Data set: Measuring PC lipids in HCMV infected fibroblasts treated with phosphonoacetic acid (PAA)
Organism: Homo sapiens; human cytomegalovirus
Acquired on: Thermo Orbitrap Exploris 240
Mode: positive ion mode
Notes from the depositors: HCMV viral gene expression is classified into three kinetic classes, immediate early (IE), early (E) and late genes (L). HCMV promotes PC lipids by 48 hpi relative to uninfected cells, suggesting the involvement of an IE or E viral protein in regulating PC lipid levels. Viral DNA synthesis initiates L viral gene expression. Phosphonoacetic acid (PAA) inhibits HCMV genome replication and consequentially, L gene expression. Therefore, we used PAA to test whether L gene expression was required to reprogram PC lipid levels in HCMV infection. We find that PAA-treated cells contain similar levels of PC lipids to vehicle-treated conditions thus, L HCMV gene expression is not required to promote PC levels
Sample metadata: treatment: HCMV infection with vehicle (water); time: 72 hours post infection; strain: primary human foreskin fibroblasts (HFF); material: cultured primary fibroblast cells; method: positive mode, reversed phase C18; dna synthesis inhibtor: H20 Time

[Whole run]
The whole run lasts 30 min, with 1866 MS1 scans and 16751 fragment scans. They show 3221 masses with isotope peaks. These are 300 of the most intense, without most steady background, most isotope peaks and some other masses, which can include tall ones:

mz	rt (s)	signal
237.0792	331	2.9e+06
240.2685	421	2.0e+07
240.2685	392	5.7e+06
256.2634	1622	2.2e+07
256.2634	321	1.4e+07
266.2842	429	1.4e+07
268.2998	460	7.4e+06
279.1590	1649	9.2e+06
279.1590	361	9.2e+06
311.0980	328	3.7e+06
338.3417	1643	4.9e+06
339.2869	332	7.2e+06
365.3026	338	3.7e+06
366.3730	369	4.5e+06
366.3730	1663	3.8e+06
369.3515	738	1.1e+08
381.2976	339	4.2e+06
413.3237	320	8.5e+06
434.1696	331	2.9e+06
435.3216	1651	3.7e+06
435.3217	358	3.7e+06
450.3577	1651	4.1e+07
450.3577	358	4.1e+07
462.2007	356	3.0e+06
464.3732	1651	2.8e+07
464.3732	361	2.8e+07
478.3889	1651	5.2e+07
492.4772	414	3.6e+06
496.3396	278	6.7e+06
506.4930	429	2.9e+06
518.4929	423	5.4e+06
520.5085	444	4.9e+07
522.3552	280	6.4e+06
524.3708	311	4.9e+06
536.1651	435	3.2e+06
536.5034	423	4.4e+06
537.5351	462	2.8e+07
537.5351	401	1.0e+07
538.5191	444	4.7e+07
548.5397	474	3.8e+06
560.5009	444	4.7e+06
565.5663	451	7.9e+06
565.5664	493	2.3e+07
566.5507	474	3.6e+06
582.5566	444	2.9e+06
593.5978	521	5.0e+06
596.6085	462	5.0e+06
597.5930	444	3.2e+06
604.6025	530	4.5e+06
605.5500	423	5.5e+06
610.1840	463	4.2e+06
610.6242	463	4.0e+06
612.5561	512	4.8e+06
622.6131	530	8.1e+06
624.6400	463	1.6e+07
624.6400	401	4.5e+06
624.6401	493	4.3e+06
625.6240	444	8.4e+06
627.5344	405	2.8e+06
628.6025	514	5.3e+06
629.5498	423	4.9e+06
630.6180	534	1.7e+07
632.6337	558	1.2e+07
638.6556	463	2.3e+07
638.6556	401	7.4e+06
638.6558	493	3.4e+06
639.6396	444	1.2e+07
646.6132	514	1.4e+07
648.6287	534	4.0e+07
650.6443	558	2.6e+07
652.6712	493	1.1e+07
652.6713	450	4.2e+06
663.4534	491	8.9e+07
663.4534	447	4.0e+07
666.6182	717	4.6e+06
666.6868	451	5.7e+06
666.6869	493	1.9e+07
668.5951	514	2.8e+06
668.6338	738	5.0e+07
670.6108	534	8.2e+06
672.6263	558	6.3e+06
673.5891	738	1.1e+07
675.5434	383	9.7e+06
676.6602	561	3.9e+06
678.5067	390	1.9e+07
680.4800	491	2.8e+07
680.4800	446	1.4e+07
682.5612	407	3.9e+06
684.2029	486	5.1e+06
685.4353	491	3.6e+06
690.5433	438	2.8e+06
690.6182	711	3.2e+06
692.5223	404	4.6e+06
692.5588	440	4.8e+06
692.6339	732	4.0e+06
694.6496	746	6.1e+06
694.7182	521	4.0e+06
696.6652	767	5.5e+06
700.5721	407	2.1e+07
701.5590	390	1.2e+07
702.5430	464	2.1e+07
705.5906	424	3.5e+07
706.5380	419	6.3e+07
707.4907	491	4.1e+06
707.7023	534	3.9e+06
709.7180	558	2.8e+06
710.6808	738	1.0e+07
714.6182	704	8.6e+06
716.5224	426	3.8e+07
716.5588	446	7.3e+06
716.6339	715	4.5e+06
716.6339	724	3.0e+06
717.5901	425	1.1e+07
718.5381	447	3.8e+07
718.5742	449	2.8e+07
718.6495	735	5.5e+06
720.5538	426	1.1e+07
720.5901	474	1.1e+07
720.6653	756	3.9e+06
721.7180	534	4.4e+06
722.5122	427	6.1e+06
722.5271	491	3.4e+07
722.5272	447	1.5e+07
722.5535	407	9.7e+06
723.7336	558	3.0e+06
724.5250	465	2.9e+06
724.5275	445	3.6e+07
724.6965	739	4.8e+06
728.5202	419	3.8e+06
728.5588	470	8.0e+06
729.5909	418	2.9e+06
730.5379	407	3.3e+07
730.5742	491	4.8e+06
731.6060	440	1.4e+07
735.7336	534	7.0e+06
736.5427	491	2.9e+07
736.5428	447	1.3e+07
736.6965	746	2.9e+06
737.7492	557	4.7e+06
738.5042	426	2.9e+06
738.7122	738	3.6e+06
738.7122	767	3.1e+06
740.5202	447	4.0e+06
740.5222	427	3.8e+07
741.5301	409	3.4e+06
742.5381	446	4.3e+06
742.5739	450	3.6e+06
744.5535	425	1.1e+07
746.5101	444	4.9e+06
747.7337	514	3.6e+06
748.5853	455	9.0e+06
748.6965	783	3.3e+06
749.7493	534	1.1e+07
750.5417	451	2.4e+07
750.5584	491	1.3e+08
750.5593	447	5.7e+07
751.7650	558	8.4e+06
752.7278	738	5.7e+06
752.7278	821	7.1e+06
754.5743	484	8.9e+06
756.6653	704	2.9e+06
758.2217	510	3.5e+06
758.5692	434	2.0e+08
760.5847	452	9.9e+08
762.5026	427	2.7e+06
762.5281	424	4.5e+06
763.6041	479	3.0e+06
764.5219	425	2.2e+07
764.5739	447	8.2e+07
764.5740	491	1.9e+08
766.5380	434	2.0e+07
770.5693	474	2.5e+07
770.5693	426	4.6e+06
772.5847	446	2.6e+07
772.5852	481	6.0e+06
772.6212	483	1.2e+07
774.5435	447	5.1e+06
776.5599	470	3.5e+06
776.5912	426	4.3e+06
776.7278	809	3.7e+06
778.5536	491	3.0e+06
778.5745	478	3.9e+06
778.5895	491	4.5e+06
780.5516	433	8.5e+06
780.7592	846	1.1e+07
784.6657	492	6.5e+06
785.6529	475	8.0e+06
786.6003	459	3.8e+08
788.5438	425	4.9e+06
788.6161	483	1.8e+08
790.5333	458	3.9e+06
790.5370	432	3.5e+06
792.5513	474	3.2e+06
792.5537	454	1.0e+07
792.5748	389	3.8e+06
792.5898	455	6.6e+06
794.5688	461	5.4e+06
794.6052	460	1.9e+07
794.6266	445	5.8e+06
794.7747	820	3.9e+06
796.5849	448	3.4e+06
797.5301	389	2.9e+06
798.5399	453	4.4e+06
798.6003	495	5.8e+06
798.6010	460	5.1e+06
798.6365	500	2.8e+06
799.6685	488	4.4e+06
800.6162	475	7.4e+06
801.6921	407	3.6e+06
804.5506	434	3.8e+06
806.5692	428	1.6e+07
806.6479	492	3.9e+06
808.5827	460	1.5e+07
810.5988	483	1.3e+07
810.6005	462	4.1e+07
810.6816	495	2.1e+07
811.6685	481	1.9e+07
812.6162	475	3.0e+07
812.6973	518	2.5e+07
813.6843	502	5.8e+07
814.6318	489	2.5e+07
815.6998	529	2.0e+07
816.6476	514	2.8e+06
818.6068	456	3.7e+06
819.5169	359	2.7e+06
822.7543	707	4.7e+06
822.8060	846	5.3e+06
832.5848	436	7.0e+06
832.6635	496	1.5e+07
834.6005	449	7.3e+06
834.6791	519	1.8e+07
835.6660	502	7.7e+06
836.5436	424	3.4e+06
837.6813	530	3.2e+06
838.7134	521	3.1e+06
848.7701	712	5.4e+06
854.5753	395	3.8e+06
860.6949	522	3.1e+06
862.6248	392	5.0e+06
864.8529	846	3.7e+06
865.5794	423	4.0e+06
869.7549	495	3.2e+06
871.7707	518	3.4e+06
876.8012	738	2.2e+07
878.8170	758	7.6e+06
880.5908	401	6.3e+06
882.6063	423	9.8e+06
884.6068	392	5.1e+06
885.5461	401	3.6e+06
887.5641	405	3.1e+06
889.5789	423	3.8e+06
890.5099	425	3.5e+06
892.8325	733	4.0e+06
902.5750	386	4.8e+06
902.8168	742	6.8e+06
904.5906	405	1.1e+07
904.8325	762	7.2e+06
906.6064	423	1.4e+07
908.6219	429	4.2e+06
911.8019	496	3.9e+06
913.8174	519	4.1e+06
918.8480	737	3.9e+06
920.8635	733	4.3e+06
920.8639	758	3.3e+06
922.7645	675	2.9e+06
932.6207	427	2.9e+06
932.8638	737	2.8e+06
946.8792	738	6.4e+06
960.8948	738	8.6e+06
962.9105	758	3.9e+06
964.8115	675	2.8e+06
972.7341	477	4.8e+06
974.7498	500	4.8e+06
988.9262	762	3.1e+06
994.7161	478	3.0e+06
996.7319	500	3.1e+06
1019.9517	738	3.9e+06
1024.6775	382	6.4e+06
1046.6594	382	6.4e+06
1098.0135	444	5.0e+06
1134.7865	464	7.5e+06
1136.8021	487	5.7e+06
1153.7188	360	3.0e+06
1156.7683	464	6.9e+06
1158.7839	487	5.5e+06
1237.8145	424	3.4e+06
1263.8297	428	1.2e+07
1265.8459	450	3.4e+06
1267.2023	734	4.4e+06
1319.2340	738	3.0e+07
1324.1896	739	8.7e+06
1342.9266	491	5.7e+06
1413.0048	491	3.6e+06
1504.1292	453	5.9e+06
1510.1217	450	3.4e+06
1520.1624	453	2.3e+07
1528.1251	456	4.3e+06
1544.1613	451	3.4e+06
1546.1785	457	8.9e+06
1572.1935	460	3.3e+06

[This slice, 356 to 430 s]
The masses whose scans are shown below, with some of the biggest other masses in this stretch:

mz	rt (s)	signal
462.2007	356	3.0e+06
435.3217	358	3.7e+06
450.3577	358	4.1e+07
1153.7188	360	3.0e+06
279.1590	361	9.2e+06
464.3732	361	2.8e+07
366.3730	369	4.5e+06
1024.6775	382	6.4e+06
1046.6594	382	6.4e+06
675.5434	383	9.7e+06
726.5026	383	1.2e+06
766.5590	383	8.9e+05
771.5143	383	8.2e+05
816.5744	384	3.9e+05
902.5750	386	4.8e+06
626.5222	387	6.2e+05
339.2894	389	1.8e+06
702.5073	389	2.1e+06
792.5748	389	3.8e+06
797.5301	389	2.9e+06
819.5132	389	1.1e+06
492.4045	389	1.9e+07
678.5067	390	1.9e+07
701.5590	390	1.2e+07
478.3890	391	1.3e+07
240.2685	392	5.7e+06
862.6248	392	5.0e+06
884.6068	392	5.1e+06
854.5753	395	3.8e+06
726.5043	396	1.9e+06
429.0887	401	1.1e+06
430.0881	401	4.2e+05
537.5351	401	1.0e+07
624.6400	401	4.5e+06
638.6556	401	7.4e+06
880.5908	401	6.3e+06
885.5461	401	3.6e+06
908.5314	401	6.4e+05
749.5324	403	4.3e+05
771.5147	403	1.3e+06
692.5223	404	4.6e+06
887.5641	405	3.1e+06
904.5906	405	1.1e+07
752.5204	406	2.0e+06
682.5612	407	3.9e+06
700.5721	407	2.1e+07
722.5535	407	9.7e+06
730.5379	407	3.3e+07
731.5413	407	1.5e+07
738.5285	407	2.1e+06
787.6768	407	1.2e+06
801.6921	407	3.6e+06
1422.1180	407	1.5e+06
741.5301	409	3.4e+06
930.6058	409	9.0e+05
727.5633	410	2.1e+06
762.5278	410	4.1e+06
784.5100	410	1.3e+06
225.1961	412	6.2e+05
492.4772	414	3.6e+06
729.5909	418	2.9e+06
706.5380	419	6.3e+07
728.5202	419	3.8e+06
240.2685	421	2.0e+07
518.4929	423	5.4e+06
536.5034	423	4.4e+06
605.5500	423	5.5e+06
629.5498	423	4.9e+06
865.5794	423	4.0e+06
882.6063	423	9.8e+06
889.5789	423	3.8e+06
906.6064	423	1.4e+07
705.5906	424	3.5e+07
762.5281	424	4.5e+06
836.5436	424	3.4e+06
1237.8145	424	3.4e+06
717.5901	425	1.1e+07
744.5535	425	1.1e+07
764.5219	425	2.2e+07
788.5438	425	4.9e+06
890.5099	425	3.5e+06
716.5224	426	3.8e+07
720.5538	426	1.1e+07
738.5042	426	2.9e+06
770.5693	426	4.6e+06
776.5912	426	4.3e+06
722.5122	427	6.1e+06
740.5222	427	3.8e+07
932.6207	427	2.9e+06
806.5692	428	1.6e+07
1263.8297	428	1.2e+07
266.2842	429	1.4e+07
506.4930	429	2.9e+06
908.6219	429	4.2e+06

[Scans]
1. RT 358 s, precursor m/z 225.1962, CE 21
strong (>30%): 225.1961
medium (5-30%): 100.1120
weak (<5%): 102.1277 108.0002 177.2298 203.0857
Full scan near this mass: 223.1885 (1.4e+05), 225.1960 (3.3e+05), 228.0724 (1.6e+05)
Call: Tentative composition C13H25N2O+.
Structure candidates for C13H24N2O [M+H]+, most likely first:
Dicyclohexylurea, O=C(NC1CCCCC1)NC1CCCCC1: 21%
not listed: 79%
Peaks:
100.1120 = C6H14N+
102.1277 = C6H16N+
225.1961 = C13H25N2O+ precursor

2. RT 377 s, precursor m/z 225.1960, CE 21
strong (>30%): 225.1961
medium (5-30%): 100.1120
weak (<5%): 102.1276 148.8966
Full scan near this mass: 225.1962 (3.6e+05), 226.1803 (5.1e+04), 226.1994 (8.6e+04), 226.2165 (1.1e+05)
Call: Likely formula C13H24N2O ([M+H]+, ion C13H25N2O+).
Structure candidates for C13H24N2O [M+H]+, most likely first:
Dicyclohexylurea, O=C(NC1CCCCC1)NC1CCCCC1: 39%
not listed: 61%
Peaks:
100.1120 = C6H14N+
102.1276 = C6H16N+
225.1961 = C13H25N2O+ precursor

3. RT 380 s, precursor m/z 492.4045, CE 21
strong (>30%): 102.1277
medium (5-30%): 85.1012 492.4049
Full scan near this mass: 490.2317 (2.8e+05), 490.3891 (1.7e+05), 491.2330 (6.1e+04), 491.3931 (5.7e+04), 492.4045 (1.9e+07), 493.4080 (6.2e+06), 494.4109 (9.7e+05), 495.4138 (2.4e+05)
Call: Tentatively CCCCCCNC(=O)CCC(C)C1CCC2C3C(O)CC4CC(O)CCC4(C)C3CC(O)C12C (C30H53NO4, [M+H]+).
Structure candidates for C30H53NO4 [M+H]+, most likely first:
CCCCCCNC(=O)CCC(C)C1CCC2C3C(O)CC4CC(O)CCC4(C)C3CC(O)C12C: 51%
CCCCCCNC(=O)CCC(C)C1CCC2C3C(O)C(O)C4CC(O)CCC4(C)C3CCC12C (in silico): 4%
not listed: 45%
Peaks:
85.1012 = C6H13+
102.1277 = C6H16N+
492.4049 = C30H54NO4+ precursor

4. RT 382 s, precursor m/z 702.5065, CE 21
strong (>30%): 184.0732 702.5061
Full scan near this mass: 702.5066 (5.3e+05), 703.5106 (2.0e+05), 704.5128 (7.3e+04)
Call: [M+H]+ of PC 30:2, C38H72NO8P. This scan alone may not settle the call.
Peaks:
184.0732 = C5H15NO4P+
702.5061 = C38H73NO8P+ precursor

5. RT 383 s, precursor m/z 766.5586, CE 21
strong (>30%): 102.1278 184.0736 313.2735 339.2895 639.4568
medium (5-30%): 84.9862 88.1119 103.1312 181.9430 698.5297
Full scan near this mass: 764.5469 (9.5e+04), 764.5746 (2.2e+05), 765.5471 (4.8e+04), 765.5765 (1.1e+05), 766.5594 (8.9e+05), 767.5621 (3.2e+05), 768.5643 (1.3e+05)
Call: Tentative composition C40H81NO10P+.
Peaks:
184.0736 = C5H15NO4P+
313.2735 = C19H37O3+
339.2895 = C21H39O3+

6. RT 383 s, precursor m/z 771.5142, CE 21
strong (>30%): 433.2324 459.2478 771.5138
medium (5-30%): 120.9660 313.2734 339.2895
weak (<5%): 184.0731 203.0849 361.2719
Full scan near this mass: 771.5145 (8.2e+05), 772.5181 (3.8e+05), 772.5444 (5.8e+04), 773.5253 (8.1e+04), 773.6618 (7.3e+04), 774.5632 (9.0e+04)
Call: Tentative composition C40H77NaO10P+.
Peaks:
203.0849 = C16H11+
313.2734 = C19H37O3+
339.2895 = C21H39O3+
361.2719 = C21H38NaO3+
433.2324 = C19H39NaO7P+
459.2478 = C21H41NaO7P+
771.5138 = C40H77NaO10P+ precursor

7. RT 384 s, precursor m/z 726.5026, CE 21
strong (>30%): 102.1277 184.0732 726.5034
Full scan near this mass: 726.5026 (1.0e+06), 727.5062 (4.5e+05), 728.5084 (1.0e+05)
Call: Probably PC 30:1, C38H74NO8P, as [M+Na]+. This scan alone may not settle the call.
Peaks:
102.1277 = C6H16N+
726.5034 = C38H74NNaO8P+ precursor

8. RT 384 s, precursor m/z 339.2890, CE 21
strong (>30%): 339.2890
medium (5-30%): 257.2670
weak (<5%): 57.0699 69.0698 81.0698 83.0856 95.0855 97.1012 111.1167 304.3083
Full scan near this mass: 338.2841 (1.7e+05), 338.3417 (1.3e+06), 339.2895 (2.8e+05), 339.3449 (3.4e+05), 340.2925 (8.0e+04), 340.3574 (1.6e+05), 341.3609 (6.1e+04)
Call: Composition C21H39O3+; not identified further. Possibly formed in the source. The spectrum may be mixed.
Peaks:
57.0699 = C4H9+
69.0698 = C5H9+
81.0698 = C6H9+
83.0856 = C6H11+
95.0855 = C7H11+
97.1012 = C7H13+
111.1167 = C8H15+
339.2890 = C21H39O3+ precursor

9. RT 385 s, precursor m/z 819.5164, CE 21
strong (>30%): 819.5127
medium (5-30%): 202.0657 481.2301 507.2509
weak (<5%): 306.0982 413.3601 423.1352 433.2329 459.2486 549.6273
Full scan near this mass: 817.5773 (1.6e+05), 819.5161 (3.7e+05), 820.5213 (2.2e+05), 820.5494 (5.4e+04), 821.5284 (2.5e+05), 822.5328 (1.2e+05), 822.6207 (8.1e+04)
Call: Tentative composition C44H77NaO10P+. This scan alone may not settle the call.

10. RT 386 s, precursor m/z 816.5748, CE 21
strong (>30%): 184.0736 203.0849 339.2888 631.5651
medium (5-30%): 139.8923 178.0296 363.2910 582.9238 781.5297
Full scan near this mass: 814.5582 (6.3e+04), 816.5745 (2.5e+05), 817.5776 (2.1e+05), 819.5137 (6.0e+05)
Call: Level 3: PS 38:2 | C44H82NO10P | [M+H]+. Sum composition; the individual chains are not resolved.
Peaks:
203.0849 = C16H11+
339.2888 = C21H39O3+
363.2910 = C26H37N+•
631.5651 = C41H75O4+

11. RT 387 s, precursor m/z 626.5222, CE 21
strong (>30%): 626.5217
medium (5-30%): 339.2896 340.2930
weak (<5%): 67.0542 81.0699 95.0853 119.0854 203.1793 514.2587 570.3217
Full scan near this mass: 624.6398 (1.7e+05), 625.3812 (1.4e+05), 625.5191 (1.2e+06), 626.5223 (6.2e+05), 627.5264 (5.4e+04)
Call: Tentative composition C41H69O4+. The selected precursor is its M+1 isotope peak.

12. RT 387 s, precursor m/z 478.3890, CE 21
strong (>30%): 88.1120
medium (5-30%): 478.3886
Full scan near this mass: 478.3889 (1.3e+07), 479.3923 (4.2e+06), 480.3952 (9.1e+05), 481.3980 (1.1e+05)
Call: Tentative composition C29H52NO4+.
Peaks:
88.1120 = C5H14N+
478.3886 = C29H52NO4+ precursor

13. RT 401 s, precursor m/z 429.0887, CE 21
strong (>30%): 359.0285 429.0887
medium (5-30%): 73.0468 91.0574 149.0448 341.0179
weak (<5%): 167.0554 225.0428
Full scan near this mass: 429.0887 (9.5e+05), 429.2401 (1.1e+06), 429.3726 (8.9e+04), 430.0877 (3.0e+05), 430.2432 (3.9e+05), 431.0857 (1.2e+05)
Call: Likely siloxane background ion. The spectrum may be mixed.

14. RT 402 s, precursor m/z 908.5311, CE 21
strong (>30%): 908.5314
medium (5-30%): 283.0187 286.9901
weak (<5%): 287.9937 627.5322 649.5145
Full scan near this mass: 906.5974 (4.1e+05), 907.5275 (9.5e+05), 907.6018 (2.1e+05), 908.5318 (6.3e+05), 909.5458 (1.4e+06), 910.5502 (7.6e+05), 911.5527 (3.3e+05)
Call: Probably PI 38:5, C47H81O13P, as [M+Na]+. The selected precursor is its M+1 isotope peak.

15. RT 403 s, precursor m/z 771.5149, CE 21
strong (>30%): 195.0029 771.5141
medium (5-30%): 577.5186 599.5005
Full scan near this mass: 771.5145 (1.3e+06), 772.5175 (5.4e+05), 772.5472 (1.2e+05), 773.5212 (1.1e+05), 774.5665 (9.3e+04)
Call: Likely formula C40H77O10P ([M+Na]+, ion C40H77NaO10P+).
Peaks:
195.0029 = C3H9NaO6P+
577.5186 = C37H69O4+
599.5005 = C37H68NaO4+
771.5141 = C40H77NaO10P+ precursor

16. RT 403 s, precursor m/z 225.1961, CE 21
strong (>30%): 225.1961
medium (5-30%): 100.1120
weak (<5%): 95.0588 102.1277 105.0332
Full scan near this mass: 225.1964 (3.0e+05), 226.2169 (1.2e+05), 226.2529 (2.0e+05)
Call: Likely formula C13H24N2O ([M+H]+, ion C13H25N2O+).
Structure candidates for C13H24N2O [M+H]+, most likely first:
Dicyclohexylurea, O=C(NC1CCCCC1)NC1CCCCC1: 36%
not listed: 64%
Peaks:
100.1120 = C6H14N+
102.1277 = C6H16N+
105.0332 = C7H5O+
225.1961 = C13H25N2O+ precursor

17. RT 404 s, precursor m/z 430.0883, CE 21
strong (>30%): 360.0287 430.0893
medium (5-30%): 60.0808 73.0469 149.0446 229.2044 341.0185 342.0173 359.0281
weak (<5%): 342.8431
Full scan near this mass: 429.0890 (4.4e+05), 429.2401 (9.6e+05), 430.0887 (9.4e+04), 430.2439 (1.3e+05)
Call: Formula: undetermined. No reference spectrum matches. The spectrum may be mixed.

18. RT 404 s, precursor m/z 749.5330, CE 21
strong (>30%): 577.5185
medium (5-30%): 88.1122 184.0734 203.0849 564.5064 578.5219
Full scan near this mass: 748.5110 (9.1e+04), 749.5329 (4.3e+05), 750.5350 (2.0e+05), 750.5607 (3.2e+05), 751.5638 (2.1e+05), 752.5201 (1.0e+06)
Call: Appears at about the same time as scan 15, and the two masses fit one molecule, C40H77O10P, as [M+Na]+ there and [M+H]+ here. That would make the ion C40H78O10P+.
Peaks:
203.0849 = C16H11+
577.5185 = C37H69O4+

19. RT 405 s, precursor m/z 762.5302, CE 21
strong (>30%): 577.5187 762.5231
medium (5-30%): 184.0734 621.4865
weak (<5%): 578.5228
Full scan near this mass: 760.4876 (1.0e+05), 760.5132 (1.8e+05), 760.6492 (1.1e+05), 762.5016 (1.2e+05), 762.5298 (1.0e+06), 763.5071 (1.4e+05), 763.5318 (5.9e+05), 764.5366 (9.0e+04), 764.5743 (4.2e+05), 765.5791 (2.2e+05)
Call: Level 3: PS 34:1 | C40H76NO10P | [M+H]+. Sum composition; the individual chains are not resolved.
Peaks:
577.5187 = C37H69O4+
621.4865 = C34H70O7P+
762.5231 = C40H77NO10P+ precursor

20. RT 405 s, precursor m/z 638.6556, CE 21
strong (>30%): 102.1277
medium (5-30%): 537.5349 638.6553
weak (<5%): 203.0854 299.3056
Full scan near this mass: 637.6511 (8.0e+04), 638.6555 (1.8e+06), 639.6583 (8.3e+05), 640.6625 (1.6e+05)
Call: Formula candidates: C40H84N3O2+ 0.65. Assuming C40H84N3O2+: peaks explained: 537.5349 C34H69N2O2+, 299.3056 C18H39N2O+, 102.1277 C6H16N+. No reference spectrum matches.

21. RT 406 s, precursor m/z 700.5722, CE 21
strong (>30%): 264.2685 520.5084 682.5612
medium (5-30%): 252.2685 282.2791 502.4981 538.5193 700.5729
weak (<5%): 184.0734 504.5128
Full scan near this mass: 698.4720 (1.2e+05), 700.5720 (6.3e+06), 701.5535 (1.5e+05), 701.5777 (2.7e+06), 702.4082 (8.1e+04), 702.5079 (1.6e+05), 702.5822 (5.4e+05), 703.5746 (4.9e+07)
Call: HexCer 18:1;O2/16:0, C40H77NO8, [M+H]+; hexosylceramide by its class-specific fragments. Double-bond positions are not determined.
Peaks:
252.2685 = C17H34N+
264.2685 = C18H34N+
282.2791 = C18H36NO+
502.4981 = C34H64NO+
504.5128 = C34H66NO+
520.5084 = C34H66NO2+
538.5193 = C34H68NO3+
682.5612 = C40H76NO7+
700.5729 = C40H78NO8+ precursor

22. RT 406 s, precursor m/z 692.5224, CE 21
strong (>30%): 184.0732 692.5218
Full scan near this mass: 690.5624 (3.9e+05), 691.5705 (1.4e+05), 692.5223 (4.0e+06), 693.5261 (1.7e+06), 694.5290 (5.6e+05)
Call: Likely formula C37H74NO8P ([M+H]+, ion C37H75NO8P+). Likely class: Glycerophospholipids.
Peaks:
184.0732 = C5H15NO4P+
692.5218 = C37H75NO8P+ precursor

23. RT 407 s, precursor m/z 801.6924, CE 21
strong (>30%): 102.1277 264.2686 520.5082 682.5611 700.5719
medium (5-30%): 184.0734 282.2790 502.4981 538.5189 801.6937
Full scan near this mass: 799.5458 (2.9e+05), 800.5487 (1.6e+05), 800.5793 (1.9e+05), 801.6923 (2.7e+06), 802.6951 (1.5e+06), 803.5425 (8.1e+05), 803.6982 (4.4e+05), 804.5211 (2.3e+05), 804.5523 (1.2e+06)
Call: Tentative composition C46H93N2O8+.
Peaks:
102.1277 = C6H16N+
264.2686 = C18H34N+
282.2790 = C18H36NO+
520.5082 = C34H66NO2+
538.5189 = C34H68NO3+
700.5719 = C40H78NO8+
801.6937 = C46H93N2O8+ precursor

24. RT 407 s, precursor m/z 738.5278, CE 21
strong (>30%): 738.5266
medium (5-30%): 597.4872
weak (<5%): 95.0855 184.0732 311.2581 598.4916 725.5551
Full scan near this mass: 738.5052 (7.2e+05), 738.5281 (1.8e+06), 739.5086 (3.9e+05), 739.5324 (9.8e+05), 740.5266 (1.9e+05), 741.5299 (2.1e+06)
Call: Comes out with scan 21, and the two masses fit one molecule, C40H77NO8, as [M+H]+ there and [M+K]+ here. Probably HexCer 34:1;O2, C40H77NO8, as [M+K]+. Another ion of the same compound would help confirm this.
Peaks:
95.0855 = C7H11+
311.2581 = C19H35O3+
597.4872 = C39H65O4+
738.5266 = C40H77KNO8+ precursor

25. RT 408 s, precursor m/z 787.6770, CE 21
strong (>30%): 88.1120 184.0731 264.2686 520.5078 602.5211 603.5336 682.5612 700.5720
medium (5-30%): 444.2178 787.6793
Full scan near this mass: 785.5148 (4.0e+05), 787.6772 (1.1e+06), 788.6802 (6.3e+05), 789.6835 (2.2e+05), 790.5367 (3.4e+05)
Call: Formula: undetermined. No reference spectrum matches.

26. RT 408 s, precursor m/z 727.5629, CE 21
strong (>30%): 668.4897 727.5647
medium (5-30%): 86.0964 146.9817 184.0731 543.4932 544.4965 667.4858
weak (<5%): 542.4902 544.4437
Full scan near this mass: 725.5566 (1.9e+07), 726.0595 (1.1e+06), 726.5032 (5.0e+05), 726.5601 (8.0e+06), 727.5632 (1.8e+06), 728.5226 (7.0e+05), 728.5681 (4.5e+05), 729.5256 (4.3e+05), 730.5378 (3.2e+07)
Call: Precursor loses C3H9N to 668.4897. Formula: undetermined. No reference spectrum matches.

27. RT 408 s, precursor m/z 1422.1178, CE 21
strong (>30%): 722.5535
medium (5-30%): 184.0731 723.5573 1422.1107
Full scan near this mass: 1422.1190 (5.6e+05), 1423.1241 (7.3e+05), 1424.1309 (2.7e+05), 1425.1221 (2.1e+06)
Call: Elutes with scan 21, and together they fit one molecule, C40H77NO8, as [M+H]+ there and [2M+Na]+ here. So this ion is probably C80H154N2NaO16+.

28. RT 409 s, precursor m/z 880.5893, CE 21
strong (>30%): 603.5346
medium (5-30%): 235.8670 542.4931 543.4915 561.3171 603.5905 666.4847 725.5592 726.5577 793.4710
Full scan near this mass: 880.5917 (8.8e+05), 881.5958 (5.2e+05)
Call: Tentative composition C45H87NO13P+. This scan alone may not settle the call.
Peaks:
542.4931 = C36H64NO2+
543.4915 = C33H68O3P+
561.3171 = C28H50O9P+
603.5346 = C39H71O4+
726.5577 = C42H79O7P+•

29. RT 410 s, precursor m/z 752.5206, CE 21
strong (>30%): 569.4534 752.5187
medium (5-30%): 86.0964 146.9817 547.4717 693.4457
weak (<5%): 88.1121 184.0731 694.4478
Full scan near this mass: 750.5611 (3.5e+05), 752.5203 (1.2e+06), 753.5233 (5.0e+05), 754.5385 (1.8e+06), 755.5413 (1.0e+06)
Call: Likely formula C40H76NO8P ([M+Na]+, ion C40H76NNaO8P+).
Peaks:
86.0964 = C5H12N+
88.1121 = C5H14N+
146.9817 = C2H5NaO4P+
547.4717 = C35H63O4+
693.4457 = C37H67NaO8P+
752.5187 = C40H76NNaO8P+ precursor

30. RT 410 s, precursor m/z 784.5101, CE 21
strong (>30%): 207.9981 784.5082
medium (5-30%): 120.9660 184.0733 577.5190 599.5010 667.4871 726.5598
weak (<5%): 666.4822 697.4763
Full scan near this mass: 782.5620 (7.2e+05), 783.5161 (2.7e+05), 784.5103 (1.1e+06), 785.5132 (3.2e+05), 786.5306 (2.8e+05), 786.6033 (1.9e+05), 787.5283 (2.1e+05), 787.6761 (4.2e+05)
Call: Elutes with scan 19, and together they fit one molecule, C40H76NO10P, as [M+H]+ there and [M+Na]+ here. So this ion is probably C40H76NNaO10P+.
Peaks:
207.9981 = C3H8NNaO6P+
577.5190 = C37H69O4+
599.5010 = C37H68NaO4+
666.4822 = C36H70NNaO6P+
697.4763 = C37H71NaO8P+
784.5082 = C40H76NNaO10P+ precursor

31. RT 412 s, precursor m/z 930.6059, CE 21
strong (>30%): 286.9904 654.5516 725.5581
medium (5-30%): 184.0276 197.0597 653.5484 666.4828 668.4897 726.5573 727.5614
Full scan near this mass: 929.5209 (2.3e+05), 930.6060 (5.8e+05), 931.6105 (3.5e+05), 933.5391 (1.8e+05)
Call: Tentative composition C49H89NO13P+. This scan alone may not settle the call.
Peaks:
184.0276 = C8H9O3P+•
197.0597 = C13H9O2+
286.9904 = C9H5NO10+•
726.5573 = C42H79O7P+•
727.5614 = C42H80O7P+

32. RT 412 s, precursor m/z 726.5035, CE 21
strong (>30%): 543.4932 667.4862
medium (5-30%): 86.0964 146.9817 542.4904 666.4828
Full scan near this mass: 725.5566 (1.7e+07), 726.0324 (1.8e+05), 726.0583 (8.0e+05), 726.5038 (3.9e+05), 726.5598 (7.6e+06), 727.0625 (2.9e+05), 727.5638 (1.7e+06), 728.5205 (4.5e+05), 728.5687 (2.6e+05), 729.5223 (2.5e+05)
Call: Tentative composition C38H74NNaO8P+. Likely class: Glycerophospholipids. The spectrum may be mixed.
Peaks:
86.0964 = C5H12N+
146.9817 = C2H5NaO4P+
542.4904 = C34H65NNaO2+
666.4828 = C36H70NNaO6P+

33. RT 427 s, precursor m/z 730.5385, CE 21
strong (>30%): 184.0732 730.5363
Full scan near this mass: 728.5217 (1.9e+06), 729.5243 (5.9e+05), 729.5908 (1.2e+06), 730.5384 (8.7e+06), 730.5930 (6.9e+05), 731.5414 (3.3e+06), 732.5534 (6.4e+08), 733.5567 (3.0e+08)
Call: This mass peaks at the same time as that of scan 29, and together they fit one molecule, C40H76NO8P, as [M+Na]+ there and [M+H]+ here. So this ion is probably C40H77NO8P+.
Peaks:
184.0732 = C5H15NO4P+
730.5363 = C40H77NO8P+ precursor

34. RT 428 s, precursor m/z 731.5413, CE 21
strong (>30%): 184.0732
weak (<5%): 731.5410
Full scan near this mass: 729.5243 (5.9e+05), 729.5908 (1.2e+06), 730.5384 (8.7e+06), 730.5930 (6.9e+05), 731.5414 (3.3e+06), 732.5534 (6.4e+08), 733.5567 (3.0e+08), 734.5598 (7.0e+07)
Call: Composition C40H77NO8P+; not identified further. The selected precursor is its M+1 isotope peak.

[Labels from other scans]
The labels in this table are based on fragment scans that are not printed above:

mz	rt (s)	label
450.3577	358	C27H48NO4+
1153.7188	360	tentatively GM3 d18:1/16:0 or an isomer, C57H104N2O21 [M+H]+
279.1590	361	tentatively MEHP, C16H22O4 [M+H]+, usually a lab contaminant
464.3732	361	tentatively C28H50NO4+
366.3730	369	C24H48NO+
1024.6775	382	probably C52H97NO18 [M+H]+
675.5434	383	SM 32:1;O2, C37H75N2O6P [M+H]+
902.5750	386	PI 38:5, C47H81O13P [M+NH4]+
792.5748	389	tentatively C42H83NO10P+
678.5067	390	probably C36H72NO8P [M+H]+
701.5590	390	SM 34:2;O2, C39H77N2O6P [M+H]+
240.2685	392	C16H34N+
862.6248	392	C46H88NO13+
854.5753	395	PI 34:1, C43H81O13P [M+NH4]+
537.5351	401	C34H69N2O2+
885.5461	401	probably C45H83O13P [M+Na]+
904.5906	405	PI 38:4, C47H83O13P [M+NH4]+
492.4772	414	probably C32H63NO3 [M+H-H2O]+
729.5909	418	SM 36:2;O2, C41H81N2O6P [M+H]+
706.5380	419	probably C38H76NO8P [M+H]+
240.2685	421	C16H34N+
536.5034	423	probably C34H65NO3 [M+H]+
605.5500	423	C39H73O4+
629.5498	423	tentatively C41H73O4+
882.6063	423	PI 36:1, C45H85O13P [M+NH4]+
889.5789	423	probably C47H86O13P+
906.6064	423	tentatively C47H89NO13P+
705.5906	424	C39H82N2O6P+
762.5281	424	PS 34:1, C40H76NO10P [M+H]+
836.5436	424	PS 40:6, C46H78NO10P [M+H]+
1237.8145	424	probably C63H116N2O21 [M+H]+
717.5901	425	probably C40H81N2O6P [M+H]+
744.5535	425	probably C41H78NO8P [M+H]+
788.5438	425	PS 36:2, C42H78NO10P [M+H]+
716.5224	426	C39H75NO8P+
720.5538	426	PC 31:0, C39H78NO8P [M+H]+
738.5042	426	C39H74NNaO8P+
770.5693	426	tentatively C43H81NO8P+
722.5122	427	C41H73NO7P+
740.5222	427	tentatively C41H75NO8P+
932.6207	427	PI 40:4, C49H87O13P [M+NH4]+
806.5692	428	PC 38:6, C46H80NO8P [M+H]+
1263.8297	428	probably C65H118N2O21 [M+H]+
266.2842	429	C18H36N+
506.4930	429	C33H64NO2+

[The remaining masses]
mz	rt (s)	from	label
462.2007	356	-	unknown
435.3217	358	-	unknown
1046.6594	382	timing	probably [M+Na]+ of the molecule that gives 1024.6775 (C52H97NO18)
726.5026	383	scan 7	likely PC 30:1, C38H74NO8P [M+Na]+
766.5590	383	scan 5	tentatively C40H81NO10P+
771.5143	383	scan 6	tentatively C40H77NaO10P+
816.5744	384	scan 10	PS 38:2, C44H82NO10P [M+H]+
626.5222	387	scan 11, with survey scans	probably an isotope peak of 625.5189
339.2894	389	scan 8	C21H39O3+ (the spectrum may be mixed)
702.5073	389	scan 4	likely PC 30:2, C38H72NO8P [M+H]+
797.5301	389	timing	probably [M+Na]+ of the molecule that gives 792.5748 (tentatively C42H79O10P)
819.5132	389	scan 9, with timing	tentatively C44H77NaO10P+, though it may just be [M+2Na-H]+ of the molecule that gives 792.5748 (tentatively C42H79O10P)
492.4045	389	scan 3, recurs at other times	tentatively CCCCCCNC(=O)CCC(C)C1CCC2C3C(O)CC4CC(O)CCC4(C)C3CC(O)C12C, C30H53NO4 [M+H]+ (perhaps background, or a peak's tail)
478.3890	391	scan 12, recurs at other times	tentatively C29H52NO4+ (perhaps background, or a peak's tail)
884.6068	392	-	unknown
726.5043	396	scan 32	tentatively C38H74NNaO8P+ (the spectrum may be mixed)
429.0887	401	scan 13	probably a siloxane background ion
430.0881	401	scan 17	unknown
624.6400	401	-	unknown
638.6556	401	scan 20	unknown
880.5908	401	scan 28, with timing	probably [M+NH4]+ of the molecule that gives 885.5461 (C45H83O13P)
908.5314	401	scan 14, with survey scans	probably an isotope peak of 907.5280
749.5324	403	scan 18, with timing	probably [M+H]+ of the molecule that gives 771.5147 (C40H77O10P)
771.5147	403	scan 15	probably C40H77O10P [M+Na]+
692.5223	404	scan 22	probably C37H74NO8P [M+H]+
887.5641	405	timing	probably [M+H]+ of the molecule that gives 904.5906 (PI 38:4)
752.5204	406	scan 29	probably C40H76NO8P [M+Na]+
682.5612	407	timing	probably [M+H-H2O]+ of the molecule that gives 700.5721 (HexCer 18:1;O2/16:0)
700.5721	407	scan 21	HexCer 18:1;O2/16:0, C40H77NO8 [M+H]+
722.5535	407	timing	probably [M+Na]+ of the molecule that gives 700.5721 (HexCer 18:1;O2/16:0)
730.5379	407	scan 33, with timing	probably [M+H]+ of the molecule that gives 752.5204 (C40H76NO8P)
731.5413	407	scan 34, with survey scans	probably an isotope peak of 730.5379
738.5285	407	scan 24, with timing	probably [M+K]+ of the molecule that gives 700.5721 (HexCer 18:1;O2/16:0)
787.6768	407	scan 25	unknown
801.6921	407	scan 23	tentatively C46H93N2O8+
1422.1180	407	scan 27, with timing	probably [2M+Na]+ of the molecule that gives 700.5721 (HexCer 18:1;O2/16:0)
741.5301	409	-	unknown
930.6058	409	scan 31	tentatively C49H89NO13P+
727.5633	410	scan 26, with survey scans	probably an isotope peak of 725.5565
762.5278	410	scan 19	PS 34:1, C40H76NO10P [M+H]+
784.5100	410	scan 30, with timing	probably [M+Na]+ of the molecule that gives 762.5278 (PS 34:1)
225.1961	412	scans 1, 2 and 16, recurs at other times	probably C13H24N2O [M+H]+ (perhaps background, or a peak's tail)
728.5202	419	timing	probably [M+Na]+ of the molecule that gives 706.5380 (C38H76NO8P)
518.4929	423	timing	probably [M+H-H2O]+ of the molecule that gives 536.5034 (C34H65NO3)
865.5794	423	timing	probably [M+H]+ of the molecule that gives 882.6063 (PI 36:1)
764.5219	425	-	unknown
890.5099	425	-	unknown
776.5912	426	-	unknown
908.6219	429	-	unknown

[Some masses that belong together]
- At 382 s, 2 masses probably come from one molecule, C52H97NO18: 1024.6775 [M+H]+ and 1046.6594 [M+Na]+.
- At 389 s, 2 masses probably come from one molecule, C42H79O10P: 792.5748 [M+NH4]+ and 797.5301 [M+Na]+.
- At 401 s, 2 masses probably come from one molecule, C45H83O13P: 885.5461 [M+Na]+ and 880.5908 [M+NH4]+.
- At 403 s, 2 masses probably come from one molecule, C40H77O10P: 771.5147 [M+Na]+ and 749.5324 [M+H]+.
- At 405 s, 2 masses probably come from one molecule, PI 38:4 (C47H83O13P): 904.5906 [M+NH4]+ and 887.5641 [M+H]+.
- At 406 s, 2 masses probably come from one molecule, C40H76NO8P: 752.5204 [M+Na]+ and 730.5379 [M+H]+.
- At 407 s, 5 masses probably come from one molecule, HexCer 18:1;O2/16:0 (C40H77NO8): 700.5721 [M+H]+, 722.5535 [M+Na]+, 738.5285 [M+K]+, 682.5612 [M+H-H2O]+ and 1422.1180 [2M+Na]+.
- At 410 s, 2 masses probably come from one molecule, PS 34:1 (C40H76NO10P): 762.5278 [M+H]+ and 784.5100 [M+Na]+.
- At 419 s, 2 masses probably come from one molecule, C38H76NO8P: 706.5380 [M+H]+ and 728.5202 [M+Na]+.
- At 423 s, 2 masses probably come from one molecule, PI 36:1 (C45H85O13P): 882.6063 [M+NH4]+ and 865.5794 [M+H]+.
- At 423 s, 2 masses probably come from one molecule, C34H65NO3: 536.5034 [M+H]+ and 518.4929 [M+H-H2O]+.